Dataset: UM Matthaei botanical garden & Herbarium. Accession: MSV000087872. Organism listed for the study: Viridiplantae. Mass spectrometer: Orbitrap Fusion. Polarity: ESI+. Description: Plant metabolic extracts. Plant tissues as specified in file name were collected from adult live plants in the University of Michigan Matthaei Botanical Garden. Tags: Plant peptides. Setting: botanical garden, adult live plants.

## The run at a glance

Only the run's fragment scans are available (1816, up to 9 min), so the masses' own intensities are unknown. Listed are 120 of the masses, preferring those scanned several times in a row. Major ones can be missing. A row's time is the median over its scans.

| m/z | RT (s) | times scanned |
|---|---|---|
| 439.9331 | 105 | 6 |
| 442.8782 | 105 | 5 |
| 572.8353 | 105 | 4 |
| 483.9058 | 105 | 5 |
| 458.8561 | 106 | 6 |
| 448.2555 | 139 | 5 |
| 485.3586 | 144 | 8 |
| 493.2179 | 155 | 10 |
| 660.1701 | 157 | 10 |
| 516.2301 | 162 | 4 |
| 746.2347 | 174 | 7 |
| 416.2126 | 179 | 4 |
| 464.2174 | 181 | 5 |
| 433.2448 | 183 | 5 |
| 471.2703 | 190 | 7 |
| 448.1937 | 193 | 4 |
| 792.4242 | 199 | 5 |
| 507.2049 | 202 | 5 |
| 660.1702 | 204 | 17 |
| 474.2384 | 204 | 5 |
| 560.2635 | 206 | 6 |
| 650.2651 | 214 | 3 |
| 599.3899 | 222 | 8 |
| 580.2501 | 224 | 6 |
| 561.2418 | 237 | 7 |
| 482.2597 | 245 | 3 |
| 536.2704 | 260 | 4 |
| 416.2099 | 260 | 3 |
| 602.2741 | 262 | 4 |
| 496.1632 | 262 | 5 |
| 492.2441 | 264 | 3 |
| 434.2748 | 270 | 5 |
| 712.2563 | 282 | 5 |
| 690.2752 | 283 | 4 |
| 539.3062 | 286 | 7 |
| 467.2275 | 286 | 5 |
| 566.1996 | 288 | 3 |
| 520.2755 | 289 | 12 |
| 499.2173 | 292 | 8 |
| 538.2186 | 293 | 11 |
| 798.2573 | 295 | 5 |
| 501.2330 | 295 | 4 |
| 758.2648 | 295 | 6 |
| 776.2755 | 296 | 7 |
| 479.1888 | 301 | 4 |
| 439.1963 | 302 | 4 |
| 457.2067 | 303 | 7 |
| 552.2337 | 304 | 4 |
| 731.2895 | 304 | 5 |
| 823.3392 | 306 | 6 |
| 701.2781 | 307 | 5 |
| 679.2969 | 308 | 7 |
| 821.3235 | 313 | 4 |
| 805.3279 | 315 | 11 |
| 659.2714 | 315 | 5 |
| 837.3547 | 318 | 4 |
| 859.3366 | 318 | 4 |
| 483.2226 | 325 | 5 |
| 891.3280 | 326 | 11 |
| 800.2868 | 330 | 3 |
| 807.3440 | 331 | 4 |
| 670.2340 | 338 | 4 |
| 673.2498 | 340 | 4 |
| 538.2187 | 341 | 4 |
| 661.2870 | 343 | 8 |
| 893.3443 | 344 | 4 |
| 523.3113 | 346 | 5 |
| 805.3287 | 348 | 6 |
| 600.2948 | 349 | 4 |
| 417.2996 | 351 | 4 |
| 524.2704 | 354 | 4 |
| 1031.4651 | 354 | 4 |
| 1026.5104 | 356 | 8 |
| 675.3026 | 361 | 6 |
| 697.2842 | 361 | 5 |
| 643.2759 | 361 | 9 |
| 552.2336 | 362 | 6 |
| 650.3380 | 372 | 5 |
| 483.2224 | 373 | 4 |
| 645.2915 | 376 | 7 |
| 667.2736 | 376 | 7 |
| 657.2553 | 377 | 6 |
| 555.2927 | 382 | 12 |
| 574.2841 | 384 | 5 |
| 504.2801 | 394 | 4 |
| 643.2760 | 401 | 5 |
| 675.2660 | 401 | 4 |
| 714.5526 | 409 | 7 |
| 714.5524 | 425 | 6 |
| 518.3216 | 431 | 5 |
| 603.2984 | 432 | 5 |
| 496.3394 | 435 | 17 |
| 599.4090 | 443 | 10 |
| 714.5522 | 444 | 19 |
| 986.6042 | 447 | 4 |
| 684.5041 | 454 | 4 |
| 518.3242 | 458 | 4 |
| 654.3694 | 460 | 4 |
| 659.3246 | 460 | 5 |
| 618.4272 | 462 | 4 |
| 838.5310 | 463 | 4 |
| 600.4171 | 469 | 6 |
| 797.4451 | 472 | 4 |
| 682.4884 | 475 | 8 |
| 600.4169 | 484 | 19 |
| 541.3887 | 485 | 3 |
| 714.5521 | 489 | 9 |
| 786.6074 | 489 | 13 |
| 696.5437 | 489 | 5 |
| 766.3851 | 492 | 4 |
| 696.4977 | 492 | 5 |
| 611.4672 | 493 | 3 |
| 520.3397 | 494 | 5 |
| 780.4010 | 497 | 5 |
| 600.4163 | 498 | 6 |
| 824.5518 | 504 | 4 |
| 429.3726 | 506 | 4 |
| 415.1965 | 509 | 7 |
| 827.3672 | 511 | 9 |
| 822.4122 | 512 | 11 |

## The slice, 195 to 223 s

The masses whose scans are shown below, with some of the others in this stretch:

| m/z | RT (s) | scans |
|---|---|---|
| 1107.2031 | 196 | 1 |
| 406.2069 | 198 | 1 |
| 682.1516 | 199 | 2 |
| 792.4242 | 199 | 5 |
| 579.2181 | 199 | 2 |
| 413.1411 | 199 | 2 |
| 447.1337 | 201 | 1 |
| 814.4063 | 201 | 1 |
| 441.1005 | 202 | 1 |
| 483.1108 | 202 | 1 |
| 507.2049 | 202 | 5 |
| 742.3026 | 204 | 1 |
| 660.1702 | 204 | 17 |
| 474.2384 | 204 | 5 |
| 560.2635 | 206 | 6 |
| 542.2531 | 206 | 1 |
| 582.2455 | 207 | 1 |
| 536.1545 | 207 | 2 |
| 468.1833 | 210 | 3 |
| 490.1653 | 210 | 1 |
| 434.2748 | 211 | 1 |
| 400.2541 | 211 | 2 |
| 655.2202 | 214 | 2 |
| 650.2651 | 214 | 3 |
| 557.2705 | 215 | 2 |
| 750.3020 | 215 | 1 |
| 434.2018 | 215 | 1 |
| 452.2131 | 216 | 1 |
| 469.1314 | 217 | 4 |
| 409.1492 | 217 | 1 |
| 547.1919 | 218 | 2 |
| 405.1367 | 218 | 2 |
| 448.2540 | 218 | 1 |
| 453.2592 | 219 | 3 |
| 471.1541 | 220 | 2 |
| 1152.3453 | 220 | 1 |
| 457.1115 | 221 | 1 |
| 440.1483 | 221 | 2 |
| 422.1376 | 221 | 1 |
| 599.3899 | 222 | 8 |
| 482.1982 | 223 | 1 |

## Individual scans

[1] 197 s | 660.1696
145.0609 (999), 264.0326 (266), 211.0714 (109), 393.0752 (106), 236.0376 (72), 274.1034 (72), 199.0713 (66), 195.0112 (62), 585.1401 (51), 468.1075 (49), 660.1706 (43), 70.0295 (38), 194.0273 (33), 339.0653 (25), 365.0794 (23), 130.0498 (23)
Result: Ion C26H34N3O15S+, likely [M+H]+ of C26H33N3O15S; structure open. Confidence 0.88. Class: Carboxylic acids and derivatives.
Assigned peaks: 145.0609: C5H9N2O3+; 195.0112: C9H7O3S+; 199.0713: C8H11N2O4+; 211.0714: C9H11N2O4+; 236.0376: C11H10NO3S+; 264.0326: C12H10NO4S+; 274.1034: C10H16N3O6+; 393.0752: C17H17N2O7S+; 468.1075: C19H22N3O9S+ loss of C7H12O6; 585.1401: C24H29N2O13S+ loss of C2H5NO2; 660.1706: precursor

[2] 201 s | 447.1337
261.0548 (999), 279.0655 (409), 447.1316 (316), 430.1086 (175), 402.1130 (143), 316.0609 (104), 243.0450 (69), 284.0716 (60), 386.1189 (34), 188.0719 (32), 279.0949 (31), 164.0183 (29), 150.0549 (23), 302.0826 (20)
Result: Precursor loses NH3 to 430.1086, CH3NO to 402.1130. No confident formula. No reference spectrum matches.

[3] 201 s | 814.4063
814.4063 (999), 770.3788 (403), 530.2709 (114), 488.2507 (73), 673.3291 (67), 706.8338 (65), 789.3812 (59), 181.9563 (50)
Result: Composition C36H57N9NaO11+; not identified further. This ion alone may not settle the call.

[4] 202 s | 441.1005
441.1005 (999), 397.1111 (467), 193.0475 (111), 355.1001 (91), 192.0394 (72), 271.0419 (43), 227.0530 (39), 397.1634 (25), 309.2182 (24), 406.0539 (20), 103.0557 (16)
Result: Ion C17H22NaO12+, likely [M+Na]+ of C17H22O12; structure open. Confidence 0.99. Class: Organooxygen compounds.
Assigned peaks: 192.0394: C8H9NaO4+•; 193.0475: C8H10NaO4+; 227.0530: C8H12NaO6+; 271.0419: C9H12NaO8+ loss of C8H10O4; 355.1001: C14H20NaO9+ loss of C3H2O3; 397.1111: C16H22NaO10+ loss of CO2; 441.1005: precursor
Ranked candidates for C17H22O12 [M+Na]+: COc1cc(O)cc(OC)c1OC1OC(COC(=O)CC(=O)O)C(O)C(O)C1O (in silico) 0.13; COc1cc(OC2OC(COC(=O)CC(=O)O)C(O)C(O)C2O)cc(OC)c1O (in silico) 0.11; not listed 0.76

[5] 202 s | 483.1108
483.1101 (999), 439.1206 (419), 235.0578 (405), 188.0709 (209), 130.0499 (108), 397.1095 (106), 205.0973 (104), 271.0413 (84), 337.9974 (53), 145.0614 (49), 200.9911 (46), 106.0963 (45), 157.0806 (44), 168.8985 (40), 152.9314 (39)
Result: Precursor loses CO2 to 439.1206. Fragments with one fitting formula: 145.0614 C5H9N2O3+, 130.0499 C5H8NO3+. No confident formula. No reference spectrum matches.

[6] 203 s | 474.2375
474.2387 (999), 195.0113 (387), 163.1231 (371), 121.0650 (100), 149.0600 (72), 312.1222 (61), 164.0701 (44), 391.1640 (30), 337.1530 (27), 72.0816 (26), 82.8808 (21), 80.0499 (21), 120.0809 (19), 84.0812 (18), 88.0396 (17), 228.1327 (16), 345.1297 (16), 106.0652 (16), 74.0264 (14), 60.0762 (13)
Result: Ion C28H32N3O4+, likely [M+H]+ of C28H31N3O4; structure open. Confidence 0.71.
Assigned peaks: 72.0816: C4H10N+; 80.0499: C5H6N+; 84.0812: C5H10N+; 88.0396: C3H6NO2+; 106.0652: C7H8N+; 120.0809: C8H10N+; 121.0650: C8H9O+; 149.0600: C9H9O2+; 163.1231: C10H15N2+; 164.0701: C9H10NO2+; 474.2387: precursor
Ranked candidates for C28H31N3O4 [M+H]+: COc1ccc(CC(=O)NCC(c2ccc3c(c2)OCO3)N2CCN(c3ccccc3)CC2)cc1 0.10; not listed 0.90

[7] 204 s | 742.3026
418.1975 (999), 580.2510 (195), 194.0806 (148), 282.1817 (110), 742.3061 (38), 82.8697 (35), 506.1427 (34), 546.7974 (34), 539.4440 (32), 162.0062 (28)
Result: Precursor loses C6H10O5 to 580.2510, C12H20O10 to 418.1975. No confident formula. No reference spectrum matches.

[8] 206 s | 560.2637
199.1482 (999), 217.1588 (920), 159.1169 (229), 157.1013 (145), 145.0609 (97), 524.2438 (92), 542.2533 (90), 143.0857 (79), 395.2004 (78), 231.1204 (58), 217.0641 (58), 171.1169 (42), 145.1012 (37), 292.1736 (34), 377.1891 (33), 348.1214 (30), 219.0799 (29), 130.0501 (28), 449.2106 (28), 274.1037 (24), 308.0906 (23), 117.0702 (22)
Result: Ion formula probably C25H42N3O9S+. Confidence 0.66.
Assigned peaks: 143.0857: C11H11+; 145.0609: C5H9N2O3+; 157.1013: C12H13+; 159.1169: C12H15+; 171.1169: C13H15+; 199.1482: C15H19+; 217.1588: C15H21O+; 231.1204: C15H19S+; 395.2004: C20H31N2O4S+ loss of C5H11NO5; 524.2438: C25H38N3O7S+ loss of 2 H2O; 542.2533: C25H40N3O8S+ loss of H2O

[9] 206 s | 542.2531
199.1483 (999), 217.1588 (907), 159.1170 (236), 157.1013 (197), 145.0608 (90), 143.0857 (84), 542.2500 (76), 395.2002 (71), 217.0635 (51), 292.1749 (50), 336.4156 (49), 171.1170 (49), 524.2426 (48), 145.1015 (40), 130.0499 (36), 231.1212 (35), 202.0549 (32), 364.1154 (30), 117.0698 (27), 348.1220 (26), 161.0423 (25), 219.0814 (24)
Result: Fragments with one fitting formula: 159.1170 C12H15+, 157.1013 C12H13+, 145.0608 C5H9N2O3+, 143.0857 C11H11+. Ranked ion formulas (unconfirmed): C25H40N3O8S+, score 0.29. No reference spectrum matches.

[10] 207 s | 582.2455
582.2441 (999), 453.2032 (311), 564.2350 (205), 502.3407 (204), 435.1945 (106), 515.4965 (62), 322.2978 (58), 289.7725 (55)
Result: Precursor loses H2O to 564.2350, C5H7NO3 to 453.2032. No confident formula. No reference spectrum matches.

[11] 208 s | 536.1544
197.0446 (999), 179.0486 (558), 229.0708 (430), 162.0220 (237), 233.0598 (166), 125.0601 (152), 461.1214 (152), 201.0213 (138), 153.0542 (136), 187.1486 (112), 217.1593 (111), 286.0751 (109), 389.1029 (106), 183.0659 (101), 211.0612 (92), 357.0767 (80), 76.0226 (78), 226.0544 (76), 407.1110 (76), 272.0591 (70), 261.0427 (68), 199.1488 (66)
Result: Ion C20H30N3O12S+, likely [M+H]+ of C20H29N3O12S; structure open. Confidence 0.92. Class: Carboxylic acids and derivatives.
Assigned peaks: 76.0226: C2H6NS+; 125.0601: C7H9O2+; 153.0542: C8H9O3+; 162.0220: C5H8NO3S+; 183.0659: C9H11O4+; 187.1486: C14H19+; 197.0446: C9H9O5+; 199.1488: C15H19+; 211.0612: C10H11O5+; 217.1593: C15H21O+; 226.0544: C10H12NO3S+; 229.0708: C10H13O6+; 261.0427: C10H13O6S+; 272.0591: C11H14NO5S+; 286.0751: C12H16NO5S+; 357.0767: C14H17N2O7S+ loss of C6H13NO5; 389.1029: C15H21N2O8S+ loss of C5H9NO4; 407.1110: C15H23N2O9S+ loss of C5H7NO3; 461.1214: C18H25N2O10S+ loss of C2H5NO2

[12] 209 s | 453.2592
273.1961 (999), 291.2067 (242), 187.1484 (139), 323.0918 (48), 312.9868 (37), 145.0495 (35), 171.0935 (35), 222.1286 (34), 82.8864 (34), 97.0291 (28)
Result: Composition C23H37N2O7+; not identified further. Confidence 0.97.
Assigned peaks: 187.1484: C14H19+; 273.1961: C17H25N2O+ loss of C6H12O6; 291.2067: C17H27N2O2+ loss of C6H10O5

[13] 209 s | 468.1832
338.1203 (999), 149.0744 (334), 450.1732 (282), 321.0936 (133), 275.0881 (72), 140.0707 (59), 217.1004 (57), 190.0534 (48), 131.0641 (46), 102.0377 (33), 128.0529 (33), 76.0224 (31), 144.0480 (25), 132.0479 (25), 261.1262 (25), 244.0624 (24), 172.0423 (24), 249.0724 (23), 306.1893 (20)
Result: Ion C18H34N3O7S2+, likely [M+H]+ of C18H33N3O7S2; structure open. Confidence 0.78. Class: Carboxylic acids and derivatives.
Assigned peaks: 131.0641: C5H11N2S+; 140.0707: C7H10NO2+; 149.0744: C5H13N2OS+; 190.0534: C7H12NO3S+; 217.1004: C9H17N2O2S+; 321.0936: C12H21N2O4S2+ loss of C6H13NO3; 338.1203: C12H24N3O4S2+ loss of C6H10O3; 450.1732: C18H32N3O6S2+ loss of H2O

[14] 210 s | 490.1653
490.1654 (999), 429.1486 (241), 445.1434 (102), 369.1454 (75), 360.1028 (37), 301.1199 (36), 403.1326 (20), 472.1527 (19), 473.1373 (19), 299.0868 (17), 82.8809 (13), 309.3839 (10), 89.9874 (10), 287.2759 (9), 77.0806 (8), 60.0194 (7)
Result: Appears at about the same time as scan 13, and together they fit one molecule, C18H33N3O7S2, as [M+H]+ there and [M+Na]+ here. The ion is then C18H33N3NaO7S2+.
Assigned peaks: 299.0868: C11H20N2NaO2S2+ loss of C7H13NO5; 301.1199: C11H22N2NaO4S+ loss of C7H11NO3S; 360.1028: C12H23N3NaO4S2+ loss of C6H10O3; 369.1454: C15H26N2NaO5S+ loss of C3H7NO2S; 403.1326: C15H28N2NaO5S2+ loss of C3H5NO2; 429.1486: C17H30N2NaO5S2+ loss of CH3NO2; 445.1434: C17H30N2NaO6S2+ loss of CH3NO; 490.1654: precursor

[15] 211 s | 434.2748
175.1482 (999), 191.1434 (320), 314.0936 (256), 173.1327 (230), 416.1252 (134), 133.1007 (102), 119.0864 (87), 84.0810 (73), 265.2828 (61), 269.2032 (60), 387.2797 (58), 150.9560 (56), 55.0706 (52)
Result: Ion C21H40NO8+, likely [M+NH4]+ of C21H36O8; structure open. This scan alone may not settle the call. Confidence 0.90.
Assigned peaks: 119.0864: C9H11+; 133.1007: C10H13+; 173.1327: C13H17+; 175.1482: C13H19+; 191.1434: C13H19O+

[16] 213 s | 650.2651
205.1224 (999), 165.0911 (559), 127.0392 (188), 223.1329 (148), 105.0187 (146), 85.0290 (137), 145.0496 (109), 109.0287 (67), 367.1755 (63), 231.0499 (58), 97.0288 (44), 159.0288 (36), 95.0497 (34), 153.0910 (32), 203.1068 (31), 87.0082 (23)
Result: Ion C28H44NO16+, likely [M+NH4]+ of C28H40O16; structure open. Confidence 0.98.
Assigned peaks: 85.0290: C4H5O2+; 97.0288: C5H5O2+; 105.0187: C3H5O4+; 109.0287: C6H5O2+; 127.0392: C6H7O3+; 145.0496: C6H9O4+; 165.0911: C10H13O2+; 205.1224: C13H17O2+; 223.1329: C13H19O3+; 231.0499: C9H11O7+; 367.1755: C19H27O7+

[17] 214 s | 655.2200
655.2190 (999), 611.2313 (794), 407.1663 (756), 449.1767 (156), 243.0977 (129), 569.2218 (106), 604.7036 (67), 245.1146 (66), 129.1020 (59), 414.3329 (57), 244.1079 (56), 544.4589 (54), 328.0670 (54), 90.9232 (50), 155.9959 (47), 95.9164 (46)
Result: Elutes with scan 16, and together they fit one molecule, C28H40O16, as [M+NH4]+ there and [M+Na]+ here. That would make the ion C28H40NaO16+.

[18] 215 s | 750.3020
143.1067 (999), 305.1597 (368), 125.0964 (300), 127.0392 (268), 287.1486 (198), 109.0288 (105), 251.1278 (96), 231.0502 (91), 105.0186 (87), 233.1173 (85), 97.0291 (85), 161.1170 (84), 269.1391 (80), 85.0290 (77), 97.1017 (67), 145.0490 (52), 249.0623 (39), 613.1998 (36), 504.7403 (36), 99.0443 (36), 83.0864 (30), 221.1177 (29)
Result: Fragments with one fitting formula: 161.1170 C8H17O3+, 143.1067 C8H15O2+, 127.0392 C6H7O3+, 125.0964 C8H13O+, 109.0288 C6H5O2+, 105.0186 C3H5O4+, 97.1017 C7H13+, 97.0291 C5H5O2+, 85.0290 C4H5O2+. Ranked ion formulas (unconfirmed): C42H44N3O10+, score 0.20. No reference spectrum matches.

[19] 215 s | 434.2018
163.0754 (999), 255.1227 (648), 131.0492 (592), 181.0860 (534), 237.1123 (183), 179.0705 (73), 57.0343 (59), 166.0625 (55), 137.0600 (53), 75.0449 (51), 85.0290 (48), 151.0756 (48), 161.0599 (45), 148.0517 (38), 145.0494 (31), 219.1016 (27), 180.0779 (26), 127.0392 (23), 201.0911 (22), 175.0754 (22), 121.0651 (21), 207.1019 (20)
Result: Tentatively COc1cc(C=CCO)ccc1OC(CO)COC1OC(CO)C(O)C(O)C1O or a related isomer (C19H28O10, [M+NH4]+). Confidence 0.52.
Assigned peaks: 57.0343: C3H5O+; 75.0449: C3H7O2+; 85.0290: C4H5O2+; 131.0492: C9H7O+; 137.0600: C8H9O2+; 151.0756: C9H11O2+; 161.0599: C10H9O2+; 163.0754: C10H11O2+; 179.0705: C10H11O3+; 181.0860: C10H13O3+; 237.1123: C13H17O4+ loss of C6H15NO6; 255.1227: C13H19O5+ loss of C6H13NO5
Ranked candidates for C19H28O10 [M+NH4]+: COc1cc(C=CCO)ccc1OC(CO)COC1OC(CO)C(O)C(O)C1O 0.28; COc1cc(C=CCOC(CO)COC2OC(CO)C(O)C(O)C2O)ccc1O 0.13; not listed 0.59

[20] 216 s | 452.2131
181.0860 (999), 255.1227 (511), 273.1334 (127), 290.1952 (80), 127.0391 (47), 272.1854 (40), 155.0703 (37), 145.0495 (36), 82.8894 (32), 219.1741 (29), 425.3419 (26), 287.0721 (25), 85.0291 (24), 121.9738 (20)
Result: Ion C19H34NO11+, likely [M+NH4]+ of C19H30O11; structure open. Confidence 0.99.
Assigned peaks: 127.0391: C6H7O3+; 181.0860: C10H13O3+; 255.1227: C13H19O5+ loss of C6H15NO6; 273.1334: C13H21O6+ loss of C6H13NO5

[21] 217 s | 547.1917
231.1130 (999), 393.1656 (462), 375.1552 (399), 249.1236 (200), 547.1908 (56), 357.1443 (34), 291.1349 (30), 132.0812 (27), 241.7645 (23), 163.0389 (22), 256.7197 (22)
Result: Ion C26H31N2O11+, likely [M+H]+ of C26H30N2O11; structure open. Confidence 0.71.
Assigned peaks: 231.1130: C13H15N2O2+; 249.1236: C13H17N2O3+; 375.1552: C19H23N2O6+ loss of C7H8O5; 393.1656: C19H25N2O7+ loss of C7H6O4; 547.1908: precursor

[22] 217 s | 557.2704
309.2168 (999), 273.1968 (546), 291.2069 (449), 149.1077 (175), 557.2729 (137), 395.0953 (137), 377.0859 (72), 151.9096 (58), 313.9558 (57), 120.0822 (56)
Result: Fragments with one fitting formula: 149.1077 C9H13N2+. Ranked ion formulas (unconfirmed): C26H41N2O11+, score 0.47. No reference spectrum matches.

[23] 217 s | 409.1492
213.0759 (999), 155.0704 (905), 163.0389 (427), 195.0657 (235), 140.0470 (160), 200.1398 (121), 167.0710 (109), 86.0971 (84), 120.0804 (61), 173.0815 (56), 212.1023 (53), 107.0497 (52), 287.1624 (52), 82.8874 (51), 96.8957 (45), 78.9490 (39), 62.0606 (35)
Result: Ion formula probably C20H25O9+. Confidence 0.61.
Assigned peaks: 107.0497: C7H7O+; 140.0470: C7H8O3+•; 155.0704: C8H11O3+; 163.0389: C9H7O3+; 167.0710: C9H11O3+; 173.0815: C8H13O4+; 195.0657: C10H11O4+; 213.0759: C10H13O5+ loss of C10H12O4

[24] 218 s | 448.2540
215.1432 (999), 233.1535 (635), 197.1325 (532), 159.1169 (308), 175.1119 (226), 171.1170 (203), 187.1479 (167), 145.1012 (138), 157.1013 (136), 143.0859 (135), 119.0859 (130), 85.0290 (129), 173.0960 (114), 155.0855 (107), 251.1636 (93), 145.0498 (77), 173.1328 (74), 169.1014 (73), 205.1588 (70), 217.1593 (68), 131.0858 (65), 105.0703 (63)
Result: Composition C21H38NO9+; not identified further. Confidence 1.00. Class: Prenol lipids.
Assigned peaks: 85.0290: C4H5O2+; 105.0703: C8H9+; 119.0859: C9H11+; 131.0858: C10H11+; 143.0859: C11H11+; 145.0498: C6H9O4+; 145.1012: C11H13+; 155.0855: C12H11+; 157.1013: C12H13+; 159.1169: C12H15+; 169.1014: C13H13+; 171.1170: C13H15+; 173.0960: C12H13O+; 173.1328: C13H17+; 175.1119: C12H15O+; 187.1479: C14H19+; 197.1325: C15H17+; 205.1588: C14H21O+; 215.1432: C15H19O+; 217.1593: C15H21O+; 233.1535: C15H21O2+; 251.1636: C15H23O3+ loss of C6H15NO6

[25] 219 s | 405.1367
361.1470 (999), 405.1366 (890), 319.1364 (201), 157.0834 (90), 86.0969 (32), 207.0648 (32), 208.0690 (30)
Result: Ion C15H26NaO11+, likely [M+Na]+ of C15H26O11; structure open. Confidence 0.96.
Assigned peaks: 157.0834: C6H14NaO3+; 319.1364: C12H24NaO8+ loss of C3H2O3; 361.1470: C14H26NaO9+ loss of CO2; 405.1366: precursor

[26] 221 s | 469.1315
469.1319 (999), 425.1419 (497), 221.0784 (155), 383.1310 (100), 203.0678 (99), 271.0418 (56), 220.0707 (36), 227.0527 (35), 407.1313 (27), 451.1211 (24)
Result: Ion C19H26NaO12+, likely [M+Na]+ of C19H26O12; structure open. Confidence 0.97.
Assigned peaks: 203.0678: C10H12NaO3+; 221.0784: C10H14NaO4+; 227.0527: C8H12NaO6+; 271.0418: C9H12NaO8+ loss of C10H14O4; 383.1310: C16H24NaO9+ loss of C3H2O3; 407.1313: C18H24NaO9+ loss of CH2O3; 425.1419: C18H26NaO10+ loss of CO2; 451.1211: C19H24NaO11+ loss of H2O; 469.1319: precursor

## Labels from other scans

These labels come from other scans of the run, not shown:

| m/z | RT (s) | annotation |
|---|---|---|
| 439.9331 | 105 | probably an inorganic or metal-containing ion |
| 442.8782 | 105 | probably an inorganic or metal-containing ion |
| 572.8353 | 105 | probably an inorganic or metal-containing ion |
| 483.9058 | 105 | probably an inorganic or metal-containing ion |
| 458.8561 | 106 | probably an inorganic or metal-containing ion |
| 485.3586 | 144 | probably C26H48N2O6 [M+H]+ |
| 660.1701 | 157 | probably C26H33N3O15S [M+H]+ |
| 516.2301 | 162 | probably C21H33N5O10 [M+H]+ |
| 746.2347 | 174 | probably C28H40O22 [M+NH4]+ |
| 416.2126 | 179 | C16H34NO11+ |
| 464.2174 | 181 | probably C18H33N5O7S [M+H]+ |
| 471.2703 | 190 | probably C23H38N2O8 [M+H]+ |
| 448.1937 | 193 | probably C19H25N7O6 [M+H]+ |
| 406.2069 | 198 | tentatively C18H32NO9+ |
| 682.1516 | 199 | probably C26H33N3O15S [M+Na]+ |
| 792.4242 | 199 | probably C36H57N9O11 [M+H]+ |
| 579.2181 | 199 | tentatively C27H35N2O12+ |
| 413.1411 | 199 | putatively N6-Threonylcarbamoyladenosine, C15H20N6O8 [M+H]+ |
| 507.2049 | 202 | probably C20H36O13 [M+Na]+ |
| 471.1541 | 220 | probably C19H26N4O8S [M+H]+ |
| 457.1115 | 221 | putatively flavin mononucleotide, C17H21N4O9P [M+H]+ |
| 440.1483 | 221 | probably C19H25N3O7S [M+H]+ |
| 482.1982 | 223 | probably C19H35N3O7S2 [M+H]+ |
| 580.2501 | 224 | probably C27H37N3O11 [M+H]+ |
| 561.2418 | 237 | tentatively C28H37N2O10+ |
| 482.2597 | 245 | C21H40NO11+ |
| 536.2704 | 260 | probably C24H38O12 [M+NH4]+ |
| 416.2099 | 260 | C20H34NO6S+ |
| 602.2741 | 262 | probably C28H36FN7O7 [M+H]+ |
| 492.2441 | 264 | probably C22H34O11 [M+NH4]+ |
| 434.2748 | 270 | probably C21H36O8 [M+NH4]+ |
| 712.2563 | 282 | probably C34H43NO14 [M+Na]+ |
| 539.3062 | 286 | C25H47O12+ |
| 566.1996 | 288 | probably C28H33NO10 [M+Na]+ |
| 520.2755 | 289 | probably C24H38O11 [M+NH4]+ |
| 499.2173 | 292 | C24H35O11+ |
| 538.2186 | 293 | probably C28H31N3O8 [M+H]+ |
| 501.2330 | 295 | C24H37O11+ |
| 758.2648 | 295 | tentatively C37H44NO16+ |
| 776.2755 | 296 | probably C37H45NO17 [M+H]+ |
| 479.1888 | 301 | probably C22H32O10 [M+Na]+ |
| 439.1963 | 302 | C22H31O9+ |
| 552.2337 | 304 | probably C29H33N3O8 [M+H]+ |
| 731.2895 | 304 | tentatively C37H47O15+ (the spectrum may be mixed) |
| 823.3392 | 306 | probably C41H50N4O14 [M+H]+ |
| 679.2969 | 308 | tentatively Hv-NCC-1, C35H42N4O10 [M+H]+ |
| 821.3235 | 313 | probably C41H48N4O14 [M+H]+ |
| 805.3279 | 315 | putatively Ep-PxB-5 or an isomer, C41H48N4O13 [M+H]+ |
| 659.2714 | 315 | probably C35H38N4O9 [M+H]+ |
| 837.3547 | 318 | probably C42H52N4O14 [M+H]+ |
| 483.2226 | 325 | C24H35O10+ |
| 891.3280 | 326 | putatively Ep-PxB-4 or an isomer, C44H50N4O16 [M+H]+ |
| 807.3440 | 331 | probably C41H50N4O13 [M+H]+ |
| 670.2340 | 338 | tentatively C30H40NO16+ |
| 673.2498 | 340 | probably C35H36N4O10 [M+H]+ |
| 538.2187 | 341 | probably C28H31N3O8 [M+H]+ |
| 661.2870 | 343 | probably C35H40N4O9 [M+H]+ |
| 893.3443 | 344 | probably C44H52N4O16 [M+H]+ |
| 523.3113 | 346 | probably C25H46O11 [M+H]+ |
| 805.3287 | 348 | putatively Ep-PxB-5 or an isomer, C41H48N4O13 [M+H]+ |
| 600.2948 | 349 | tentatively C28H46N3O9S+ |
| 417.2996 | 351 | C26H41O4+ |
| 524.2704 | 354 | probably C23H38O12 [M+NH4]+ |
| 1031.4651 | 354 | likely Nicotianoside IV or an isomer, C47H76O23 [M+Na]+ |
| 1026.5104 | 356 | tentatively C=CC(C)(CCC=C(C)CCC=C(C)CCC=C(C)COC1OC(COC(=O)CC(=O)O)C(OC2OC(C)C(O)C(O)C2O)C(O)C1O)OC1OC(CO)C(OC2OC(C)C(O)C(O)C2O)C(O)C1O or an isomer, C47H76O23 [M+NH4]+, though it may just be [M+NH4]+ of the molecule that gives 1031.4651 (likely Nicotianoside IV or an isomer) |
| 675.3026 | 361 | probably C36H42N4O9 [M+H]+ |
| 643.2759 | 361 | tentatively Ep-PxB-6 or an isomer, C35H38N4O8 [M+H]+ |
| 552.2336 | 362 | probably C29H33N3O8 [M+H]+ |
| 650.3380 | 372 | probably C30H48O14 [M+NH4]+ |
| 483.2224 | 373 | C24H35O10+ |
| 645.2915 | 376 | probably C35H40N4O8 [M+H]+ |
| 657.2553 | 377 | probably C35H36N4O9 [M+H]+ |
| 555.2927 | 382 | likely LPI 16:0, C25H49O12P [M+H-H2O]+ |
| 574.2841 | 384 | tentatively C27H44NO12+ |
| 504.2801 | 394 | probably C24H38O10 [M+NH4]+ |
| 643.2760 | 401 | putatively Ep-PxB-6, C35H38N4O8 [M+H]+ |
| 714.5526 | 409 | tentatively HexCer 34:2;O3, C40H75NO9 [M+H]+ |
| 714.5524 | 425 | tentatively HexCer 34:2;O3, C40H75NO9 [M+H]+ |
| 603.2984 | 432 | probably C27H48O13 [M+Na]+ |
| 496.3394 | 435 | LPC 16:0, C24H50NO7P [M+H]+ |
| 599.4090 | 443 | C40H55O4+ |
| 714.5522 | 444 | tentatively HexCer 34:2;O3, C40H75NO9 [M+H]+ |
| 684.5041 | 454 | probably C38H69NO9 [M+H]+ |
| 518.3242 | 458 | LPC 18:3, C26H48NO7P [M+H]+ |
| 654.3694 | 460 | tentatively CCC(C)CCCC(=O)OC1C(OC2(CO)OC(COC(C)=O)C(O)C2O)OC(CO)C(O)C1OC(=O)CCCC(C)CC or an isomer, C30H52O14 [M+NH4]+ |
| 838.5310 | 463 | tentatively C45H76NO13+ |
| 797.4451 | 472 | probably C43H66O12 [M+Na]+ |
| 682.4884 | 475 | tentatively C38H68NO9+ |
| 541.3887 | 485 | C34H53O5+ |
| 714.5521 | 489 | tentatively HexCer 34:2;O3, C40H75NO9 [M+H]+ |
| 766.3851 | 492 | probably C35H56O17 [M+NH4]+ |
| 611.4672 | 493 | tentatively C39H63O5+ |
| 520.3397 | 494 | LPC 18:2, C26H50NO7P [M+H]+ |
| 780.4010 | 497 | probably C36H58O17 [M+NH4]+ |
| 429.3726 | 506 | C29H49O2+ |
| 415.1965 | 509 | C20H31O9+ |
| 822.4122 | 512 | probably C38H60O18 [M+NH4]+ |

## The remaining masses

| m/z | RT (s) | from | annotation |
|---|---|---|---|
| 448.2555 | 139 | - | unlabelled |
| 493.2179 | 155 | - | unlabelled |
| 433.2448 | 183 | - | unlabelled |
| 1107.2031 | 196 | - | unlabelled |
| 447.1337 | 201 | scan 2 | unlabelled |
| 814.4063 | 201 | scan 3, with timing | probably [M+Na]+ of the molecule that gives 792.4242 (C36H57N9O11) |
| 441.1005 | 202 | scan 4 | probably C17H22O12 [M+Na]+ |
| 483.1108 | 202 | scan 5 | unlabelled |
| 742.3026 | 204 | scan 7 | unlabelled |
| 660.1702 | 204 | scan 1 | probably C26H33N3O15S [M+H]+ |
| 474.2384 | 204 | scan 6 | probably C28H31N3O4 [M+H]+ |
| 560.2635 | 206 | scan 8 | tentatively C25H42N3O9S+ |
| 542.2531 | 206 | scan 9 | unlabelled |
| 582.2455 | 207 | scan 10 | unlabelled |
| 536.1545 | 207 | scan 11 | probably C20H29N3O12S [M+H]+ |
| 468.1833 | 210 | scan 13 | probably C18H33N3O7S2 [M+H]+ |
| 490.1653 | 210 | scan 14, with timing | probably [M+Na]+ of the molecule that gives 468.1833 (C18H33N3O7S2) |
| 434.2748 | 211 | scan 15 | probably C21H36O8 [M+NH4]+ |
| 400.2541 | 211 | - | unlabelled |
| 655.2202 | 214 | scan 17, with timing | probably [M+Na]+ of the molecule that gives 650.2651 (C28H40O16) |
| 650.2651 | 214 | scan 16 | probably C28H40O16 [M+NH4]+ |
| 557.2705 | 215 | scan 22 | unlabelled |
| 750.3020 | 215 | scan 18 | unlabelled |
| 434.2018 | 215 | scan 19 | tentatively COc1cc(C=CCO)ccc1OC(CO)COC1OC(CO)C(O)C(O)C1O or an isomer, C19H28O10 [M+NH4]+ |
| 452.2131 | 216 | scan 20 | probably C19H30O11 [M+NH4]+ |
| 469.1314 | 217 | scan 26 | probably C19H26O12 [M+Na]+ |
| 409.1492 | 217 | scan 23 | tentatively C20H25O9+ |
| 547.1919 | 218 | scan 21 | probably C26H30N2O11 [M+H]+ |
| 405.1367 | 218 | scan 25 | probably C15H26O11 [M+Na]+ |
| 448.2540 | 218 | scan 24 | C21H38NO9+ |
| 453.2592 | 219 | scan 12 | C23H37N2O7+ |
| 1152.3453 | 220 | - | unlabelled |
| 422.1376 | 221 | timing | probably [M+H-H2O]+ of the molecule that gives 440.1483 (C19H25N3O7S) |
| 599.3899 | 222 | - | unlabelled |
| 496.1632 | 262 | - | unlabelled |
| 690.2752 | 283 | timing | probably [M+H]+ of the molecule that gives 712.2563 (C34H43NO14) |
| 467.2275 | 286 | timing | probably [M+H-2H2O]+ of the molecule that gives 520.2755 (C24H38O11) |
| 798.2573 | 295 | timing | probably [M+Na]+ of the molecule that gives 776.2755 (C37H45NO17) |
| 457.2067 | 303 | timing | probably [M+H]+ of the molecule that gives 479.1888 (C22H32O10) |
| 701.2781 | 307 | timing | probably [M+Na]+ of the molecule that gives 679.2969 (tentatively Hv-NCC-1) |
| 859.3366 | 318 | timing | probably [M+Na]+ of the molecule that gives 837.3547 (C42H52N4O14) |
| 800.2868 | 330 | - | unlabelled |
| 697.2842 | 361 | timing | probably [M+Na]+ of the molecule that gives 675.3026 (C36H42N4O9) |
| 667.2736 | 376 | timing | probably [M+Na]+ of the molecule that gives 645.2915 (C35H40N4O8) |
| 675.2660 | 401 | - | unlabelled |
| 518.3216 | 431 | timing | probably [M+Na]+ of the molecule that gives 496.3394 (LPC 16:0) |
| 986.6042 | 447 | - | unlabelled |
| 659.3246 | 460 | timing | probably [M+Na]+ of the molecule that gives 654.3694 (C30H52O14) |
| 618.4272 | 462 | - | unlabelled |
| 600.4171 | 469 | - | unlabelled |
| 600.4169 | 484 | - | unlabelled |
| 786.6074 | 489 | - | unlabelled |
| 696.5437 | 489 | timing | probably [M+H-H2O]+ of the molecule that gives 714.5521 (tentatively HexCer 34:2;O3) |
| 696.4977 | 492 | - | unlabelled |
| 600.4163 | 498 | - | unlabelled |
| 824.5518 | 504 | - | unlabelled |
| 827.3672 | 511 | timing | probably [M+Na]+ of the molecule that gives 822.4122 (C38H60O18) |

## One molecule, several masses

- At 199 s, 2 masses probably come from one molecule, C36H57N9O11: 792.4242 [M+H]+ and 814.4063 [M+Na]+.
- At 210 s, 2 masses probably come from one molecule, C18H33N3O7S2: 468.1833 [M+H]+ and 490.1653 [M+Na]+.
- At 214 s, 2 masses probably come from one molecule, C28H40O16: 650.2651 [M+NH4]+ and 655.2202 [M+Na]+.
- At 221 s, 2 masses probably come from one molecule, C19H25N3O7S: 440.1483 [M+H]+ and 422.1376 [M+H-H2O]+.
- At 282 s, 2 masses probably come from one molecule, C34H43NO14: 712.2563 [M+Na]+ and 690.2752 [M+H]+.
- At 289 s, 2 masses probably come from one molecule, C24H38O11: 520.2755 [M+NH4]+ and 467.2275 [M+H-2H2O]+.
- At 296 s, 2 masses probably come from one molecule, C37H45NO17: 776.2755 [M+H]+ and 798.2573 [M+Na]+.
- At 301 s, 2 masses probably come from one molecule, C22H32O10: 479.1888 [M+Na]+ and 457.2067 [M+H]+.
- At 308 s, 2 masses probably come from one molecule, tentatively Hv-NCC-1 (C35H42N4O10): 679.2969 [M+H]+ and 701.2781 [M+Na]+.
- At 318 s, 2 masses probably come from one molecule, C42H52N4O14: 837.3547 [M+H]+ and 859.3366 [M+Na]+.
- At 361 s, 2 masses probably come from one molecule, C36H42N4O9: 675.3026 [M+H]+ and 697.2842 [M+Na]+.
- At 376 s, 2 masses probably come from one molecule, C35H40N4O8: 645.2915 [M+H]+ and 667.2736 [M+Na]+.
- At 435 s, 2 masses probably come from one molecule, LPC 16:0 (C24H50NO7P): 496.3394 [M+H]+ and 518.3216 [M+Na]+.
- At 460 s, 2 masses probably come from one molecule, tentatively CCC(C)CCCC(=O)OC1C(OC2(CO)OC(COC(C)=O)C(O)C2O)OC(CO)C(O)C1OC(=O)CCCC(C)CC or an isomer (C30H52O14): 654.3694 [M+NH4]+ and 659.3246 [M+Na]+.
- At 489 s, 2 masses probably come from one molecule, tentatively HexCer 34:2;O3 (C40H75NO9): 714.5521 [M+H]+ and 696.5437 [M+H-H2O]+.
- At 512 s, 2 masses probably come from one molecule, C38H60O18: 822.4122 [M+NH4]+ and 827.3672 [M+Na]+.